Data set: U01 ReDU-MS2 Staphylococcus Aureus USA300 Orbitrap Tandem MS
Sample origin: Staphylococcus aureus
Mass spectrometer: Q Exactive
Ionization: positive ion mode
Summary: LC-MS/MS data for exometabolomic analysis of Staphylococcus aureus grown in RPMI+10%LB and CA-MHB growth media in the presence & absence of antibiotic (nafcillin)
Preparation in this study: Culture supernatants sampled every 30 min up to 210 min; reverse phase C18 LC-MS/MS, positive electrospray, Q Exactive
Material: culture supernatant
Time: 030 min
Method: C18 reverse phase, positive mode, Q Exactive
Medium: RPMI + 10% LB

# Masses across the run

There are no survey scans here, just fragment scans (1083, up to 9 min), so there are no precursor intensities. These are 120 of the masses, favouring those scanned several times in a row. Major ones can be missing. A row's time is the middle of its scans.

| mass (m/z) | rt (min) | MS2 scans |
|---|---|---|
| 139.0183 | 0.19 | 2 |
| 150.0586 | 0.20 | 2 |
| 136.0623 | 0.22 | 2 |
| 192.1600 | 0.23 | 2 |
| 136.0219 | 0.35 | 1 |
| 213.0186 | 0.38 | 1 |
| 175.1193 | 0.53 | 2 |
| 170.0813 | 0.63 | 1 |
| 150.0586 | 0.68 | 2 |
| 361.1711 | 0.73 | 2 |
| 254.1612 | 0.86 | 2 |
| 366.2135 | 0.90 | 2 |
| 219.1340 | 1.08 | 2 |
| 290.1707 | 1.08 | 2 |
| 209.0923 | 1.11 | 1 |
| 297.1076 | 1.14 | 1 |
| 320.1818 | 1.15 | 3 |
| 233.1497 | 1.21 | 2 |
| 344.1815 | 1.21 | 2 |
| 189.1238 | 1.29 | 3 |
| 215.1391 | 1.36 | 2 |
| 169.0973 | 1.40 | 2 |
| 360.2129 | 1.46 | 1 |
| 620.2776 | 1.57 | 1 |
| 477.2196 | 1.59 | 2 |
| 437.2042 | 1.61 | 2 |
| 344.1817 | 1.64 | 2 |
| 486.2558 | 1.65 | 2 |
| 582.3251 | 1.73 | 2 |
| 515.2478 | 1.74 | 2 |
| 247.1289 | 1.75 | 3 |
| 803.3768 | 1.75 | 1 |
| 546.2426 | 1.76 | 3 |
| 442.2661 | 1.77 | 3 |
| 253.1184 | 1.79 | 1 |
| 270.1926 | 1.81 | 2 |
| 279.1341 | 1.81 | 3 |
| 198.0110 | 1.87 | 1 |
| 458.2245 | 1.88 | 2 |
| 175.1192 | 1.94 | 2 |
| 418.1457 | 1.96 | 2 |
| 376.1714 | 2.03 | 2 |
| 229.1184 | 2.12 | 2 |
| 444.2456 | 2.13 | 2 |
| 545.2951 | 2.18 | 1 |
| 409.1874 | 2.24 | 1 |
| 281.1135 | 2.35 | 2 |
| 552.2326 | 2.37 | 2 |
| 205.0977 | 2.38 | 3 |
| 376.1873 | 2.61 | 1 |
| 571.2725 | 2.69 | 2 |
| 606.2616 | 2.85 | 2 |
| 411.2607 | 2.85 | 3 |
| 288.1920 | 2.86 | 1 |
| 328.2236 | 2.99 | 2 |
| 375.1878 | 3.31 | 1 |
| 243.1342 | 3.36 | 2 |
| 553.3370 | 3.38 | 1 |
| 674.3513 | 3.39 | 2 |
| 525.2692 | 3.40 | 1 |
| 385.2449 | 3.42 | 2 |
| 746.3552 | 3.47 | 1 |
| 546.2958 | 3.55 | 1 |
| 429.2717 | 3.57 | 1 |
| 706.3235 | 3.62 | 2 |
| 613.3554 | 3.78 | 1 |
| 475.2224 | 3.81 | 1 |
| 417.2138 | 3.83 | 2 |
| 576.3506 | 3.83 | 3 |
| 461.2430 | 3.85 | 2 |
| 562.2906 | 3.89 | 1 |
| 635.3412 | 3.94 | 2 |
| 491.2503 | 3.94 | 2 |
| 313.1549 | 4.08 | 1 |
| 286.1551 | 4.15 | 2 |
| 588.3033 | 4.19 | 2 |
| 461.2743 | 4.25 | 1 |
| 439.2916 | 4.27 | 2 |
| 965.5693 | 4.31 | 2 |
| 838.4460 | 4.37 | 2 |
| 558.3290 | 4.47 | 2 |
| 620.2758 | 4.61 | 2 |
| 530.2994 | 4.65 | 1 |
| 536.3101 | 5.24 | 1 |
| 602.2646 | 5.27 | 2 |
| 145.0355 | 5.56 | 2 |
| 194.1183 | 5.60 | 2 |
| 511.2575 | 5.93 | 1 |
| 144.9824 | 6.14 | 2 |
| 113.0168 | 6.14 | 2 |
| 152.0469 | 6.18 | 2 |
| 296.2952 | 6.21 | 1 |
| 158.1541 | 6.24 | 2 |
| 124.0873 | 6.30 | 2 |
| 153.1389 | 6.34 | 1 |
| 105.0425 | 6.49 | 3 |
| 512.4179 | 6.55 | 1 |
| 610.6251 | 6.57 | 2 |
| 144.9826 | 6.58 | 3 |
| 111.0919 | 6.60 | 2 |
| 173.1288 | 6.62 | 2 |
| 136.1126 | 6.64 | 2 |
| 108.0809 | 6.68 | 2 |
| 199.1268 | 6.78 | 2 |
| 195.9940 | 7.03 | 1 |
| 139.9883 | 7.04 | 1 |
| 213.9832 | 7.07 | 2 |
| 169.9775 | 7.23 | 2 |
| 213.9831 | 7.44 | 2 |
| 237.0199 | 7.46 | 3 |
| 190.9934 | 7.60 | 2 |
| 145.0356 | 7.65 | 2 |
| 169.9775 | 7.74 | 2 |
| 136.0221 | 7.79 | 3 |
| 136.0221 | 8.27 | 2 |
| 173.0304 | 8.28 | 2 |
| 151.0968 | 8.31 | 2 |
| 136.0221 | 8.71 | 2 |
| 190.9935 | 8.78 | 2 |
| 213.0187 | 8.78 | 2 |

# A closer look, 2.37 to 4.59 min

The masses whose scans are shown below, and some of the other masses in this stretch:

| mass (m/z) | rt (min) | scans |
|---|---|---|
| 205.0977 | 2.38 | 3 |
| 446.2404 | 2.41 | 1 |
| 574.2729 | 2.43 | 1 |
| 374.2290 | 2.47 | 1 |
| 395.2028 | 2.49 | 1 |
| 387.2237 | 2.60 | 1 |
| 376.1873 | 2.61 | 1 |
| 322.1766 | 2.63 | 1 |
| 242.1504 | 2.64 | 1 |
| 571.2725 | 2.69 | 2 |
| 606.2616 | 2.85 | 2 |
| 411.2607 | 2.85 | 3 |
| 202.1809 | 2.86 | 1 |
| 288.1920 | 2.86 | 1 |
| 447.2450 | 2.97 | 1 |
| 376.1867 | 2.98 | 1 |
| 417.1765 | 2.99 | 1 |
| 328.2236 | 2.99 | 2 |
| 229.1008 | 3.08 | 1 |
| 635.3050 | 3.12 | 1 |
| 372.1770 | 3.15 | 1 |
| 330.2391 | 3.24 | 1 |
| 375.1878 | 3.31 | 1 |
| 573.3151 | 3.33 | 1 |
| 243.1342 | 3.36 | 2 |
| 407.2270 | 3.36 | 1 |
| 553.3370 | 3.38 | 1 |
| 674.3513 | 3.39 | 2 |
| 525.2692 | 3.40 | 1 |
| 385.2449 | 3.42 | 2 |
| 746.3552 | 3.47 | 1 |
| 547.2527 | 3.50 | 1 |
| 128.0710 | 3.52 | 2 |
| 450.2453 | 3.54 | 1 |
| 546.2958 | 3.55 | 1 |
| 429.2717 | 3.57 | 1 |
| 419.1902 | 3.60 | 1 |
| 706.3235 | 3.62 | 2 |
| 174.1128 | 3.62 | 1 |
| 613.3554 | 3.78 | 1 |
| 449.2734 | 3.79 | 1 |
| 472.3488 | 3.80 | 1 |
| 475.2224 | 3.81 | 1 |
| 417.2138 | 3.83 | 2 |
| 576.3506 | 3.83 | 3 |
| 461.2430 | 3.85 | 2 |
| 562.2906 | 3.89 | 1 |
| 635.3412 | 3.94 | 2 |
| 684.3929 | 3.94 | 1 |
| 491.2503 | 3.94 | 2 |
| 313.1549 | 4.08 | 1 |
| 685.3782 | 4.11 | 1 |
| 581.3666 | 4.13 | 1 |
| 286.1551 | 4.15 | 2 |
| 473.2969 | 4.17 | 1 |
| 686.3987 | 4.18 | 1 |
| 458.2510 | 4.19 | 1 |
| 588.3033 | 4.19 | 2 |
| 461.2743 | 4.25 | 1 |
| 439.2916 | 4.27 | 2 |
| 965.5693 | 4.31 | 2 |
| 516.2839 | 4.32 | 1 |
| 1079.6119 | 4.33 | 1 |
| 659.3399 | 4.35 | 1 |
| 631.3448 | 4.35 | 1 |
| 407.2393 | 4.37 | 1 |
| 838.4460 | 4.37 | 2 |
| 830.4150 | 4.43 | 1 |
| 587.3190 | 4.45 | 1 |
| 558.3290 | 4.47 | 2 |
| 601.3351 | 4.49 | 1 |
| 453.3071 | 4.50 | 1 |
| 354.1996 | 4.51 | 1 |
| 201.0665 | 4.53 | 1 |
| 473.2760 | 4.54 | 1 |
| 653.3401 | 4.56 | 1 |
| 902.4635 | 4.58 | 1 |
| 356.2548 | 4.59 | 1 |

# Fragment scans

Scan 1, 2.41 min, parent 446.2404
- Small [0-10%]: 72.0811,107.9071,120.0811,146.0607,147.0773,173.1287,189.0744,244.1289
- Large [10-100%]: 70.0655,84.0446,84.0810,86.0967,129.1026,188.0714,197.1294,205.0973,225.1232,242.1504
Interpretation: Likely formula C22H31N5O5 ([M+H]+, ion C22H32N5O5+). A better scan would help confirm this. (p = 0.75).
Fragment ions: 244.1289: C10H18N3O4+; 242.1504: C11H20N3O3+; 225.1232: C11H17N2O3+; 205.0973: C11H13N2O2+; 197.1294: C10H17N2O2+; 188.0714: C11H10NO2+; 173.1287: C8H17N2O2+; 147.0773: C5H11N2O3+; 146.0607: C9H8NO+; 129.1026: C6H13N2O+; 120.0811: C8H10N+; 86.0967: C5H12N+; 84.0810: C5H10N+; 84.0446: C4H6NO+; 72.0811: C4H10N+; 70.0655: C4H8N+
Chance of each structure for C22H31N5O5 [M+H]+: CC(C)CC(NC(=O)C(N)CCC(N)=O)C(=O)NC(Cc1c[nH]c2ccccc12)C(=O)O: 18%; CCC(C)C(NC(=O)C(N)CCC(N)=O)C(=O)NC(Cc1c[nH]c2ccccc12)C(=O)O: 4%; CC(C)CC(N)C(=O)NC(CCC(N)=O)C(=O)NC(Cc1c[nH]c2ccccc12)C(=O)O: 4%; something else: 74%

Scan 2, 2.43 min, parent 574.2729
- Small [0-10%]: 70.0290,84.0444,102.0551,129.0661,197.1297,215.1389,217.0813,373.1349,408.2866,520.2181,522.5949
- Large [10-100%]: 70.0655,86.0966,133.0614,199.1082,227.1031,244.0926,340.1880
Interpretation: Low-mass fragments fit 129.0661 C5H9N2O2+, 102.0551 C4H8NO2+, 86.0966 C5H12N+, 84.0444 C4H6NO+, 70.0655 C4H8N+, 70.0290 C3H4NO+. Often a marker: 86.0966 (leucine or isoleucine immonium), 70.0655 (proline immonium); isomers are possible. Candidate ion formulas, none certain: C24H40N5O11+ 0.19.

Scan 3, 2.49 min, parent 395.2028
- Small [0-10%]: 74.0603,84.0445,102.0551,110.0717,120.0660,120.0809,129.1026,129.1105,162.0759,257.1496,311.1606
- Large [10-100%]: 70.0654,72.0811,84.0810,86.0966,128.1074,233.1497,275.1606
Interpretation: Tentative composition C16H31N2O9+. (p = 0.64).
Fragment ions: 311.1606: C15H23N2O5+; 275.1606: C12H23N2O5+ (C4H8O4 lost); 257.1496: C12H21N2O4+ (C4H10O5 lost); 233.1497: C10H21N2O4+ (C6H10O5 lost); 129.1026: C6H13N2O+; 128.1074: C7H14NO+; 120.0660: C4H10NO3+; 102.0551: C4H8NO2+; 86.0966: C5H12N+; 84.0810: C5H10N+; 72.0811: C4H10N+; 70.0654: C4H8N+

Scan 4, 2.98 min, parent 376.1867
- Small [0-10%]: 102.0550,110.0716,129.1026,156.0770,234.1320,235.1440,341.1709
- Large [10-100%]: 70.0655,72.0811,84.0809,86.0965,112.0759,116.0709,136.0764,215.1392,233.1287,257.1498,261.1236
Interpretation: Tentatively Pro-Tyr-Pro, O=C(NC(Cc1ccc(O)cc1)C(=O)N1CCCC1C(=O)O)C1CCCN1 or a related isomer (C19H25N3O5, [M+H]+). (p = 0.52).
Fragment ions: 261.1236: C14H17N2O3+ (C5H9NO2 lost); 257.1498: C12H21N2O4+ (C7H5NO lost); 235.1440: C13H19N2O2+ (C6H7NO3 lost); 233.1287: C13H17N2O2+ (C6H9NO3 lost); 215.1392: C10H19N2O3+ (C9H7NO2 lost); 156.0770: C6H10N3O2+; 136.0764: C8H10NO+; 129.1026: C6H13N2O+; 116.0709: C5H10NO2+; 112.0759: C6H10NO+; 110.0716: C5H8N3+; 102.0550: C4H8NO2+; 86.0965: C5H12N+; 84.0809: C5H10N+; 72.0811: C4H10N+; 70.0655: C4H8N+
Chance of each structure for C19H25N3O5 [M+H]+: Pro-Tyr-Pro, O=C(NC(Cc1ccc(O)cc1)C(=O)N1CCCC1C(=O)O)C1CCCN1: 41%; something else: 59%

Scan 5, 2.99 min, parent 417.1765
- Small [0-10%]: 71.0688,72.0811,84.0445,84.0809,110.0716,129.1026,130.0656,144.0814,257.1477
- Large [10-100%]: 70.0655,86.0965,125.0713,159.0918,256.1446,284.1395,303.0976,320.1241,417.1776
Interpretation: Likely O=C(O)CC(NC(=O)C(Cc1c[nH]c2ccccc12)NC(=O)C1CCCN1)C(=O)O or a close isomer (C20H24N4O6, [M+H]+). (p = 0.72).
Fragment ions: 417.1776: C20H25N4O6+ precursor; 320.1241: C15H18N3O5+ (C5H7NO lost); 303.0976: C15H15N2O5+ (C5H10N2O lost); 284.1395: C16H18N3O2+ (C4H7NO4 lost); 256.1446: C15H18N3O+ (C5H7NO5 lost); 159.0918: C10H11N2+; 144.0814: C10H10N+; 130.0656: C9H8N+; 129.1026: C6H13N2O+; 125.0713: C6H9N2O+; 110.0716: C5H8N3+; 86.0965: C5H12N+; 84.0809: C5H10N+; 84.0445: C4H6NO+; 72.0811: C4H10N+; 70.0655: C4H8N+

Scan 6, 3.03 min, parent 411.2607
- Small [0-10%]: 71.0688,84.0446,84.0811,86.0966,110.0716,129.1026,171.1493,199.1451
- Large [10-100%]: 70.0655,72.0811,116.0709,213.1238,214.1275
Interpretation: Likely CC(C)C(N)C(=O)NC(C(=O)N1CCCC1C(=O)N1CCCC1C(=O)O)C(C)C or a close isomer (C20H34N4O5, [M+H]+). (p = 0.76). Class: Polypeptides.
Fragment ions: 213.1238: C10H17N2O3+ (C10H18N2O2 lost); 171.1493: C9H19N2O+; 116.0709: C5H10NO2+; 86.0966: C5H12N+; 72.0811: C4H10N+; 70.0655: C4H8N+

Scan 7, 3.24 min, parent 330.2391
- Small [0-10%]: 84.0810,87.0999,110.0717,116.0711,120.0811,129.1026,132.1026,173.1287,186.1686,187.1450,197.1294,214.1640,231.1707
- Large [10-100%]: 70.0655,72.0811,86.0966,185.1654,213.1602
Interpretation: Likely formula C16H31N3O4 ([M+H]+, ion C16H32N3O4+). (p = 0.99).
Fragment ions: 231.1707: C11H23N2O3+ (C5H9NO lost); 213.1602: C11H21N2O2+ (C5H11NO2 lost); 187.1450: C9H19N2O2+ (C7H13NO2 lost); 185.1654: C10H21N2O+ (C6H11NO3 lost); 132.1026: C6H14NO2+ (C10H18N2O2 lost); 129.1026: C6H13N2O+; 120.0811: C8H10N+; 86.0966: C5H12N+; 84.0810: C5H10N+; 72.0811: C4H10N+; 70.0655: C4H8N+
Chance of each structure for C16H31N3O4 [M+H]+: Leu-Val-Val, CC(C)CC(N)C(=O)NC(C(=O)NC(C(=O)O)C(C)C)C(C)C: 11%; Ile-Val-Val, CCC(C)C(N)C(=O)NC(C(=O)NC(C(=O)O)C(C)C)C(C)C: 5%; Val-Ile-Val, CCC(C)C(NC(=O)C(N)C(C)C)C(=O)NC(C(=O)O)C(C)C: 5%; Val-Leu-Val, CC(C)CC(NC(=O)C(N)C(C)C)C(=O)NC(C(=O)O)C(C)C: 3%; something else: 76%

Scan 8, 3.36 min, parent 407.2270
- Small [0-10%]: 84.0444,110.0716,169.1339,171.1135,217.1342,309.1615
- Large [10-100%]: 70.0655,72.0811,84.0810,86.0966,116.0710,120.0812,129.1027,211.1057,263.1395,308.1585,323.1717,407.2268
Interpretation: Likely formula C18H32N4O5 ([M+Na]+, ion C18H32N4NaO5+). (p = 0.79). Class: Polypeptides.
Fragment ions: 407.2268: C18H32N4NaO5+ precursor; 323.1717: C15H23N4O4+; 308.1585: C13H23N3NaO4+ (C5H9NO lost); 263.1395: C14H19N2O3+; 217.1342: C13H17N2O+; 211.1057: C8H16N2NaO3+ (C10H16N2O2 lost); 171.1135: C8H15N2O2+; 169.1339: C9H17N2O+; 129.1027: C6H13N2O+; 120.0812: C8H10N+; 116.0710: C5H10NO2+; 110.0716: C5H8N3+; 86.0966: C5H12N+; 84.0810: C5H10N+; 84.0444: C4H6NO+; 72.0811: C4H10N+; 70.0655: C4H8N+

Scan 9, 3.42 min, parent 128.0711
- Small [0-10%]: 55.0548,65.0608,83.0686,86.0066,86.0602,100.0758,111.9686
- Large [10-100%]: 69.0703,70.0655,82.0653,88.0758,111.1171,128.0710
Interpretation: Likely formula C6H9NO2 ([M+H]+, ion C6H10NO2+). (p = 0.81). Class: Carboxylic acids and derivatives.
Fragment ions: 128.0710: C6H10NO2+ precursor; 100.0758: C5H10NO+ (CO lost); 86.0602: C4H8NO+ (C2H2O lost); 82.0653: C5H8N+ (CH2O2 lost); 70.0655: C4H8N+ (C2H2O2 lost); 69.0703: C5H9+ (CHNO2 lost); 55.0548: C4H7+ (C2H3NO2 lost)
Chance of each structure for C6H9NO2 [M+H]+: 2,3,4,5-tetrahydropyridine-2-carboxylic acid, O=C(O)C1CCCC=N1: 11%; 4-methyl-2,3-dihydro-1H-pyrrole-2-carboxylic acid, CC1=CNC(C(=O)O)C1: 6%; something else: 83%

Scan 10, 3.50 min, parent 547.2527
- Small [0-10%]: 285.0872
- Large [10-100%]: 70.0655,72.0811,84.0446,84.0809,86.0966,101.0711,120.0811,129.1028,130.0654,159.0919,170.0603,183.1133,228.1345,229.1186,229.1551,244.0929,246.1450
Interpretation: Low-mass fragments fit 159.0919 C10H11N2+, 130.0654 C9H8N+, 129.1028 C6H13N2O+, 120.0811 C8H10N+, 101.0711 C4H9N2O+, 86.0966 C5H12N+, 84.0809 C5H10N+, 84.0446 C4H6NO+, 72.0811 C4H10N+, 70.0655 C4H8N+. Often a marker: 159.0919 (tryptophan immonium), 130.0654 (indole methylene), 120.0811 (phenylalanine immonium); isomers are possible.

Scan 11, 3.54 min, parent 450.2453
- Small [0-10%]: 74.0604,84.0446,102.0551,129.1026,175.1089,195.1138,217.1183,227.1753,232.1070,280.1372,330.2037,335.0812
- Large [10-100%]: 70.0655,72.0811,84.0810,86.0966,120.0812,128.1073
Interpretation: Low-mass fragments fit 129.1026 C6H13N2O+, 128.1073 C7H14NO+, 120.0812 C8H10N+, 102.0551 C4H8NO2+, 86.0966 C5H12N+, 84.0810 C5H10N+, 84.0446 C4H6NO+, 74.0604 C3H8NO+, 72.0811 C4H10N+, 70.0655 C4H8N+. Often a marker: 120.0812 (phenylalanine immonium), 86.0966 (leucine or isoleucine immonium), 84.0810 (lysine or pipecolate immonium); isomers are possible. Candidate ion formulas, none certain: C19H36N3O9+ 0.19.

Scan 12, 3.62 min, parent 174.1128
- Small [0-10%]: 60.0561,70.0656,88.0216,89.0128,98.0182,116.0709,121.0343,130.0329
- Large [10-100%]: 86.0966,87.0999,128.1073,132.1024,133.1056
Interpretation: Losses from the precursor: C2H2O to 132.1024, CH2O2 to 128.1073. Low-mass fragments fit 132.1024 C6H14NO2+, 128.1073 C7H14NO+, 86.0966 C5H12N+. Often a marker: 86.0966 (leucine or isoleucine immonium); isomers are possible.

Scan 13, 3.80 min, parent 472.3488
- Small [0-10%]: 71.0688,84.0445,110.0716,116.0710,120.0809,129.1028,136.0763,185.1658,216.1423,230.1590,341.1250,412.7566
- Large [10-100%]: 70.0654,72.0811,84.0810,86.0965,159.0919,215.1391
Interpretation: Low-mass fragments fit 159.0919 C10H11N2+, 136.0763 C8H10NO+, 129.1028 C6H13N2O+, 120.0809 C8H10N+, 116.0710 C5H10NO2+, 110.0716 C5H8N3+, 86.0965 C5H12N+, 84.0810 C5H10N+, 84.0445 C4H6NO+, 72.0811 C4H10N+, 70.0654 C4H8N+. Often a marker: 159.0919 (tryptophan immonium), 86.0965 (leucine or isoleucine immonium), 84.0810 (lysine or pipecolate immonium); isomers are possible.

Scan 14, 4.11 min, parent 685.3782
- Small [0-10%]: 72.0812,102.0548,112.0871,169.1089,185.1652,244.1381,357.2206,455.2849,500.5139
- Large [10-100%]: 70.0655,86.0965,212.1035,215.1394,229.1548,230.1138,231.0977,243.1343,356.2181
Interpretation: Likely formula C31H52N6O11 ([M+H]+, ion C31H53N6O11+). (p = 0.84). Class: Carboxylic acids and derivatives.
Fragment ions: 356.2181: C17H30N3O5+; 243.1343: C11H19N2O4+; 231.0977: C9H15N2O5+; 230.1138: C9H16N3O4+; 229.1548: C11H21N2O3+; 215.1394: C10H19N2O3+; 212.1035: C9H14N3O3+; 185.1652: C10H21N2O+; 86.0965: C5H12N+; 72.0812: C4H10N+; 70.0655: C4H8N+

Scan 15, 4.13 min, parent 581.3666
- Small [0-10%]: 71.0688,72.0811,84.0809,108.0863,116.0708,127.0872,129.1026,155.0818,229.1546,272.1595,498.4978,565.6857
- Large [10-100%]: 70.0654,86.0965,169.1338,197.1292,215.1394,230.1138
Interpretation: Tentatively CC(C)CC(NC(=O)C(NC(=O)C1CCCN1)C(C)C)C(=O)NCC(=O)N1CCCC1C(=O)NC(C(=O)O)C(C)C or a related isomer (C28H48N6O7, [M+H]+). (p = 0.51). Class: Polypeptides.
Fragment ions: 230.1138: C9H16N3O4+; 229.1546: C11H21N2O3+; 215.1394: C10H19N2O3+; 197.1292: C10H17N2O2+; 169.1338: C9H17N2O+; 116.0708: C5H10NO2+; 86.0965: C5H12N+; 72.0811: C4H10N+; 70.0654: C4H8N+
Chance of each structure for C28H48N6O7 [M+H]+: CC(C)CC(NC(=O)C(NC(=O)C1CCCN1)C(C)C)C(=O)NCC(=O)N1CCCC1C(=O)NC(C(=O)O)C(C)C: 42%; something else: 58%

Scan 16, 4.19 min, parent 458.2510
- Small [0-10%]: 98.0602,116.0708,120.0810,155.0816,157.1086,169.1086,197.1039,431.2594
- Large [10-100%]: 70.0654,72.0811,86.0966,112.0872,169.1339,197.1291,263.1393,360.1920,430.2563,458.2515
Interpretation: Losses from the precursor: CO to 430.2563. Low-mass fragments fit 169.1339 C9H17N2O+, 169.1086 C7H13N4O+, 157.1086 C6H13N4O+, 155.0816 C7H11N2O2+, 112.0872 C5H10N3+, 86.0966 C5H12N+, 72.0811 C4H10N+, 70.0654 C4H8N+. Often a marker: 86.0966 (leucine or isoleucine immonium), 70.0654 (proline immonium); isomers are possible.

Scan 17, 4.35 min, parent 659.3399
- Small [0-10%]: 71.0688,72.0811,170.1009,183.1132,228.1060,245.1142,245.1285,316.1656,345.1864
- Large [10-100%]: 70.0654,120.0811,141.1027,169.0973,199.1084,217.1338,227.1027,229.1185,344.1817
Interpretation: The ion is C32H47N6O9+. (p = 1.00). Class: Carboxylic acids and derivatives.
Fragment ions: 344.1817: C15H26N3O6+; 316.1656: C17H22N3O3+; 245.1285: C14H17N2O2+; 229.1185: C10H17N2O4+; 227.1027: C10H15N2O4+; 217.1338: C13H17N2O+; 199.1084: C9H15N2O3+; 183.1132: C9H15N2O2+; 169.0973: C8H13N2O2+; 141.1027: C7H13N2O+; 120.0811: C8H10N+; 70.0654: C4H8N+

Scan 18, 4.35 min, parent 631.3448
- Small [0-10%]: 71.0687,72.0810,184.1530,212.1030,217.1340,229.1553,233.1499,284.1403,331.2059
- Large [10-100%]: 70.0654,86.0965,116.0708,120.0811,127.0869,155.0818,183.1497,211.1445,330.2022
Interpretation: The ion is C31H47N6O8+. (p = 0.99). Class: Polypeptides.
Fragment ions: 330.2022: C15H28N3O5+; 284.1403: C16H18N3O2+; 211.1445: C11H19N2O2+; 183.1497: C10H19N2O+; 155.0818: C7H11N2O2+; 127.0869: C6H11N2O+; 120.0811: C8H10N+; 116.0708: C5H10NO2+; 86.0965: C5H12N+; 70.0654: C4H8N+

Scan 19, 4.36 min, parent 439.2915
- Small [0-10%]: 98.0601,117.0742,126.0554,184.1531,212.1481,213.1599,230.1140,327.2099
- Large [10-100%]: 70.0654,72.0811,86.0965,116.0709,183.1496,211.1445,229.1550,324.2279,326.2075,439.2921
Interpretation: Likely formula C22H38N4O5 ([M+H]+, ion C22H39N4O5+). (p = 0.96). Class: Polypeptides.
Fragment ions: 439.2921: C22H39N4O5+ precursor; 326.2075: C16H28N3O4+ (C6H11NO lost); 324.2279: C17H30N3O3+ (C5H9NO2 lost); 230.1140: C9H16N3O4+; 229.1550: C11H21N2O3+; 213.1599: C11H21N2O2+; 211.1445: C11H19N2O2+; 183.1496: C10H19N2O+; 126.0554: C6H8NO2+; 116.0709: C5H10NO2+; 98.0601: C5H8NO+; 86.0965: C5H12N+; 72.0811: C4H10N+; 70.0654: C4H8N+
Chance of each structure for C22H38N4O5 [M+H]+: CC(C)CC(N)C(=O)N1CCCC1C(=O)N1CCCC1C(=O)NC(CC(C)C)C(=O)O: 4%; CCC(C)C(NC(=O)C1CCCN1C(=O)C1CCCN1C(=O)C(N)CC(C)C)C(=O)O (in silico): 4%; CCC(C)C(N)C(=O)N1CCCC1C(=O)N1CCCC1C(=O)NC(C(=O)O)C(C)CC (in silico): 3%; CCC(C)C(N)C(=O)N1CCCC1C(=O)N1CCCC1C(=O)NC(CC(C)C)C(=O)O (in silico): 3%; something else: 86%

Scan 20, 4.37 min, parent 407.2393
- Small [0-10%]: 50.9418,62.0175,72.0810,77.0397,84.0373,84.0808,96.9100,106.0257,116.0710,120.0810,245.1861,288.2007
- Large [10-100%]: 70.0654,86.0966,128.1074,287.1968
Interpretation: Candidate ion formulas, none certain: C18H35N2O8+ 0.76. Assuming C18H35N2O8+: peaks explained: 287.1968 C14H27N2O4+, 245.1861 C12H25N2O3+, 128.1074 C7H14NO+, 120.0810 C8H10N+, 116.0710 C5H10NO2+, 86.0966 C5H12N+, 84.0808 C5H10N+, 72.0810 C4H10N+, 70.0654 C4H8N+.

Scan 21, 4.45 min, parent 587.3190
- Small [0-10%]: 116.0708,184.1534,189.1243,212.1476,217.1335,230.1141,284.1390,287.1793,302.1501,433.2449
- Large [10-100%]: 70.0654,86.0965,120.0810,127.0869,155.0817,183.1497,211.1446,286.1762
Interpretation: Likely formula C29H42N6O7 ([M+H]+, ion C29H43N6O7+). (p = 0.99). Class: Polypeptides.
Fragment ions: 433.2449: C22H33N4O5+ (C7H10N2O2 lost); 302.1501: C16H20N3O3+; 286.1762: C13H24N3O4+; 284.1390: C16H18N3O2+; 230.1141: C9H16N3O4+; 217.1335: C13H17N2O+; 211.1446: C11H19N2O2+; 189.1243: C8H17N2O3+; 183.1497: C10H19N2O+; 155.0817: C7H11N2O2+; 127.0869: C6H11N2O+; 120.0810: C8H10N+; 116.0708: C5H10NO2+; 86.0965: C5H12N+; 70.0654: C4H8N+
Chance of each structure for C29H42N6O7 [M+H]+: CC(C)CC(NC(=O)C1CCCN1C(=O)C(Cc1ccccc1)NC(=O)C1CCCN1C(=O)CN)C(=O)NCC(=O)O (in silico): 18%; something else: 82%

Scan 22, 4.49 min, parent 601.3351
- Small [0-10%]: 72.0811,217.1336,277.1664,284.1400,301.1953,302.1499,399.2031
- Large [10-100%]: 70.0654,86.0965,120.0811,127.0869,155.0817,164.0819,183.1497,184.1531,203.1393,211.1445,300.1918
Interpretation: The ion is C30H45N6O7+. (p = 0.99). Class: Polypeptides.
Fragment ions: 302.1499: C16H20N3O3+; 300.1918: C14H26N3O4+; 284.1400: C16H18N3O2+; 277.1664: C14H21N4O2+; 217.1336: C13H17N2O+; 211.1445: C11H19N2O2+; 203.1393: C9H19N2O3+; 183.1497: C10H19N2O+; 164.0819: C8H10N3O+; 155.0817: C7H11N2O2+; 127.0869: C6H11N2O+; 120.0811: C8H10N+; 86.0965: C5H12N+; 70.0654: C4H8N+

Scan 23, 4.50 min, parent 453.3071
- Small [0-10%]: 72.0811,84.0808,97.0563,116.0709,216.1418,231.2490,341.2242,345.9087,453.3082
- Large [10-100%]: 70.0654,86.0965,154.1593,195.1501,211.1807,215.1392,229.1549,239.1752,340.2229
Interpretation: Likely formula C23H40N4O5 ([M+H]+, ion C23H41N4O5+). (p = 0.92).
Fragment ions: 453.3082: C23H41N4O5+ precursor; 340.2229: C17H30N3O4+ (C6H11NO lost); 239.1752: C13H23N2O2+; 229.1549: C11H21N2O3+; 215.1392: C10H19N2O3+; 211.1807: C12H23N2O+; 195.1501: C11H19N2O+; 154.1593: C10H20N+; 116.0709: C5H10NO2+; 86.0965: C5H12N+; 84.0808: C5H10N+; 72.0811: C4H10N+; 70.0654: C4H8N+

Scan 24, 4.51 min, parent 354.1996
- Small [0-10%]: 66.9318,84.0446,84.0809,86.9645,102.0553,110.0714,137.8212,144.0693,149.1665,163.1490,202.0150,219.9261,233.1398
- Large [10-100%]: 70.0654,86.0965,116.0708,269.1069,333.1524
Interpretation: Low-mass fragments fit 116.0708 C5H10NO2+, 110.0714 C5H8N3+, 86.0965 C5H12N+, 70.0654 C4H8N+. Often a marker: 86.0965 (leucine or isoleucine immonium), 70.0654 (proline immonium); isomers are possible.

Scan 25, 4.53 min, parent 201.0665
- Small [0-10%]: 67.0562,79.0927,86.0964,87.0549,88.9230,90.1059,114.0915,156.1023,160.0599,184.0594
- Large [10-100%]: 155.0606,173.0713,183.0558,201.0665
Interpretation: The ion is C11H9N2O2+. (p = 0.99).
Fragment ions: 201.0665: C11H9N2O2+ precursor; 183.0558: C11H7N2O+ (H2O lost); 173.0713: C10H9N2O+ (CO lost); 155.0606: C10H7N2+ (CH2O2 lost)

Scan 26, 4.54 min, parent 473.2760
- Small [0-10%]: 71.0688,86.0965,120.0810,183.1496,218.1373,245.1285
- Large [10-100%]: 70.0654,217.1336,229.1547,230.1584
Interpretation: The ion is C25H37N4O5+. (p = 0.94). Class: Polypeptides.
Fragment ions: 245.1285: C14H17N2O2+; 229.1547: C11H21N2O3+; 217.1336: C13H17N2O+; 120.0810: C8H10N+; 70.0654: C4H8N+

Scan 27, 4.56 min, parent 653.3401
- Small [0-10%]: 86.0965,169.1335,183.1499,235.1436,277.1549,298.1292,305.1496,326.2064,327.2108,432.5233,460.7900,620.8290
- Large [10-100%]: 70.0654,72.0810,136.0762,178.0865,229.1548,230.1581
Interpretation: The ion is C31H49N4O11+. (p = 1.00). Class: Carboxylic acids and derivatives.
Fragment ions: 305.1496: C16H21N2O4+; 277.1549: C15H21N2O3+; 229.1548: C11H21N2O3+; 178.0865: C10H12NO2+; 136.0762: C8H10NO+; 86.0965: C5H12N+; 72.0810: C4H10N+; 70.0654: C4H8N+

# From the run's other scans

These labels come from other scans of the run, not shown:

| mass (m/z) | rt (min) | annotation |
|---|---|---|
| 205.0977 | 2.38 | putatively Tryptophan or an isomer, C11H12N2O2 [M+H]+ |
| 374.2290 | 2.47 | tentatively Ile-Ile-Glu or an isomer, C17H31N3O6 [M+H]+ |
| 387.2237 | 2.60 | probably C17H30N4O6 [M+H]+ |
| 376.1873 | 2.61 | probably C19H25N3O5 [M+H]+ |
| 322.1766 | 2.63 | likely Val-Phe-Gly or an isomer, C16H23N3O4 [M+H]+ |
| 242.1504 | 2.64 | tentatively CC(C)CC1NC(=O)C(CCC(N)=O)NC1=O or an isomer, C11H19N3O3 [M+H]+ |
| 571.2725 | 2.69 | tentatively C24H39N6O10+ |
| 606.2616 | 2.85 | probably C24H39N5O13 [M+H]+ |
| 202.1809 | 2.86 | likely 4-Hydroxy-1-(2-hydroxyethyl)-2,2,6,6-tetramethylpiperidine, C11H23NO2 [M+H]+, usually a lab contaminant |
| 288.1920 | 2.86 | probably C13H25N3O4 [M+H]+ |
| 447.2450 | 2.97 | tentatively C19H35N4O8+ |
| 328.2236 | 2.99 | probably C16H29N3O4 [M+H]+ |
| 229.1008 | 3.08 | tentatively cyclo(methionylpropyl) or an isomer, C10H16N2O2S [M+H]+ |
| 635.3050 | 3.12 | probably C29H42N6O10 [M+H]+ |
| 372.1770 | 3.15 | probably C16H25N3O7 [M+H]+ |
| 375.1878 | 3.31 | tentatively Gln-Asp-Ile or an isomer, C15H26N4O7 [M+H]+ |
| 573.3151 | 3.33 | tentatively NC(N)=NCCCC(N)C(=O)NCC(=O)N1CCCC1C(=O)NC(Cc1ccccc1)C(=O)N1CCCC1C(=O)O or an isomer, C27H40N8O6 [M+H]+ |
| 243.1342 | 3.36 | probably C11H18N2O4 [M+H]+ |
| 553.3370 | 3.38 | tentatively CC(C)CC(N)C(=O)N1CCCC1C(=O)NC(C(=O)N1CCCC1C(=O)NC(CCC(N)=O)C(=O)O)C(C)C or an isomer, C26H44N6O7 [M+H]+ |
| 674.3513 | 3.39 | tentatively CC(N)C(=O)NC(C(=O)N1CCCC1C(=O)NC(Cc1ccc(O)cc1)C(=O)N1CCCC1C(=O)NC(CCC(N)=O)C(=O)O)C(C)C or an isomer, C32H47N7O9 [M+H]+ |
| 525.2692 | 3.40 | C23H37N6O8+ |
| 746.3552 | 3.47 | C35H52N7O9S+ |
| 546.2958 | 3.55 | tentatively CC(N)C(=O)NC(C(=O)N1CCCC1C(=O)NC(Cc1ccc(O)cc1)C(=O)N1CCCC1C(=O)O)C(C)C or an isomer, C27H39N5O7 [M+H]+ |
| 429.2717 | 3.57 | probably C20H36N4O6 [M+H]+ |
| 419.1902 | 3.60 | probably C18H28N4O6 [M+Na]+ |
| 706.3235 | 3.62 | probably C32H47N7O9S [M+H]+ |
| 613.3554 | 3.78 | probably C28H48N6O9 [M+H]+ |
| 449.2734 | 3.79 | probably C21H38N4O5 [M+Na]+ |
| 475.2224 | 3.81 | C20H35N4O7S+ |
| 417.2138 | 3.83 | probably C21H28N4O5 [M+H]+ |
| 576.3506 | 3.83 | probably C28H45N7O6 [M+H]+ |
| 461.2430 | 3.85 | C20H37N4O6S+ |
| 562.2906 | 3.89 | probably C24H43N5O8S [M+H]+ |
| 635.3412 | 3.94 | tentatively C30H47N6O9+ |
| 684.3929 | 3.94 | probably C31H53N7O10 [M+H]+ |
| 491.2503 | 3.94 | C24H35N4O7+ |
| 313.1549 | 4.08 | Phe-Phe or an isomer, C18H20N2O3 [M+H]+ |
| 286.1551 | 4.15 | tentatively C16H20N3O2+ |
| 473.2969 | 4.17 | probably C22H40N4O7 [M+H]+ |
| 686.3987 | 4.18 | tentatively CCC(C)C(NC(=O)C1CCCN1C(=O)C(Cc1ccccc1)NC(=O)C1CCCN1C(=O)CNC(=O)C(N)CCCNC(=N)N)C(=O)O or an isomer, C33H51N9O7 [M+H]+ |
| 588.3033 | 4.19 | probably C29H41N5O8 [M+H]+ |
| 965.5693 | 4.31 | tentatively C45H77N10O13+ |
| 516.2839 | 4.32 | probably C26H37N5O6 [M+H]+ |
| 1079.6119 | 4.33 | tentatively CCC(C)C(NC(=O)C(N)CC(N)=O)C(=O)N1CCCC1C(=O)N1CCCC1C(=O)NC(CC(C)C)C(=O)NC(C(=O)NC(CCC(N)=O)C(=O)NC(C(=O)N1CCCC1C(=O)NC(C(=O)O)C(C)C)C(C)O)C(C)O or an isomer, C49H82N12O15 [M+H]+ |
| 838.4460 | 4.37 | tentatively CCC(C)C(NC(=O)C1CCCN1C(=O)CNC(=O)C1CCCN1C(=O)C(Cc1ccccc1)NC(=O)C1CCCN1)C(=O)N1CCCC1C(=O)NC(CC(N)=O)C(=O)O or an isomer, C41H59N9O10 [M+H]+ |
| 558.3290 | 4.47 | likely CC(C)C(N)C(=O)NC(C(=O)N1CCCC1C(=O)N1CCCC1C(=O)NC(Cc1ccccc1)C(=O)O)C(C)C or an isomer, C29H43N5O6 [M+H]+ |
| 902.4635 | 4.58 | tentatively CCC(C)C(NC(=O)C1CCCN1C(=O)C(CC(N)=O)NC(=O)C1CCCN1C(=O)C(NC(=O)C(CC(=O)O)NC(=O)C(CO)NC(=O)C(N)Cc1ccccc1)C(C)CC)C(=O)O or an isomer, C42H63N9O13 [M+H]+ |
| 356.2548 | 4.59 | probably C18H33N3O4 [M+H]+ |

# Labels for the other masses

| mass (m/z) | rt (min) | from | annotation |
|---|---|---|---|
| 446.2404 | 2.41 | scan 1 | probably C22H31N5O5 [M+H]+ |
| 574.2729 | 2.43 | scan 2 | not assigned |
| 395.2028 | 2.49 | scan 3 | tentatively C16H31N2O9+ |
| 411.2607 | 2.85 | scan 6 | likely CC(C)C(N)C(=O)NC(C(=O)N1CCCC1C(=O)N1CCCC1C(=O)O)C(C)C or an isomer, C20H34N4O5 [M+H]+ |
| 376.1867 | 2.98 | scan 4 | tentatively Pro-Tyr-Pro or an isomer, C19H25N3O5 [M+H]+ |
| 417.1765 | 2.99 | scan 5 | likely O=C(O)CC(NC(=O)C(Cc1c[nH]c2ccccc12)NC(=O)C1CCCN1)C(=O)O or an isomer, C20H24N4O6 [M+H]+ |
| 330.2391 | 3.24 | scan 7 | probably C16H31N3O4 [M+H]+ |
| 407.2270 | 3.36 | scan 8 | probably C18H32N4O5 [M+Na]+ |
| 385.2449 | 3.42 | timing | probably [M+H]+ of the molecule that gives 407.2270 (C18H32N4O5) |
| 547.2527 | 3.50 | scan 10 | not assigned |
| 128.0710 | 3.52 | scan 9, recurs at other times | probably C6H9NO2 [M+H]+ (perhaps background, or a peak's tail) |
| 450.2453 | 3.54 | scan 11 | not assigned |
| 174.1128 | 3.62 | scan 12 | not assigned |
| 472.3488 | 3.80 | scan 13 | not assigned |
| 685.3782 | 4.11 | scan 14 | probably C31H52N6O11 [M+H]+ |
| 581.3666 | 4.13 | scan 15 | tentatively CC(C)CC(NC(=O)C(NC(=O)C1CCCN1)C(C)C)C(=O)NCC(=O)N1CCCC1C(=O)NC(C(=O)O)C(C)C or an isomer, C28H48N6O7 [M+H]+ |
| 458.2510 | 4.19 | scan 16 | not assigned |
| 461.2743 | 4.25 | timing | probably [M+Na]+ of the molecule that gives 439.2916 (C22H38N4O5) |
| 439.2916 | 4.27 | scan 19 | probably C22H38N4O5 [M+H]+ |
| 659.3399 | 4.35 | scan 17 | C32H47N6O9+ |
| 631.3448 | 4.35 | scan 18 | C31H47N6O8+ |
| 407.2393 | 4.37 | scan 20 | not assigned |
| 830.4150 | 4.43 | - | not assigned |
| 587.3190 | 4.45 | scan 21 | probably C29H42N6O7 [M+H]+ |
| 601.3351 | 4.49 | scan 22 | C30H45N6O7+ |
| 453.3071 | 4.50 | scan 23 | probably C23H40N4O5 [M+H]+ |
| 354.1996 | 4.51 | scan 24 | not assigned |
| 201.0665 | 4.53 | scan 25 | C11H9N2O2+ |
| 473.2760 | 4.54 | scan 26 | C25H37N4O5+ |
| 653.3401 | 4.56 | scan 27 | C31H49N4O11+ |

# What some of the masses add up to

- At 3.36 min, 2 masses probably come from one molecule, C18H32N4O5: 407.2270 [M+Na]+ and 385.2449 [M+H]+.
- At 4.27 min, 2 masses probably come from one molecule, C22H38N4O5: 439.2916 [M+H]+ and 461.2743 [M+Na]+.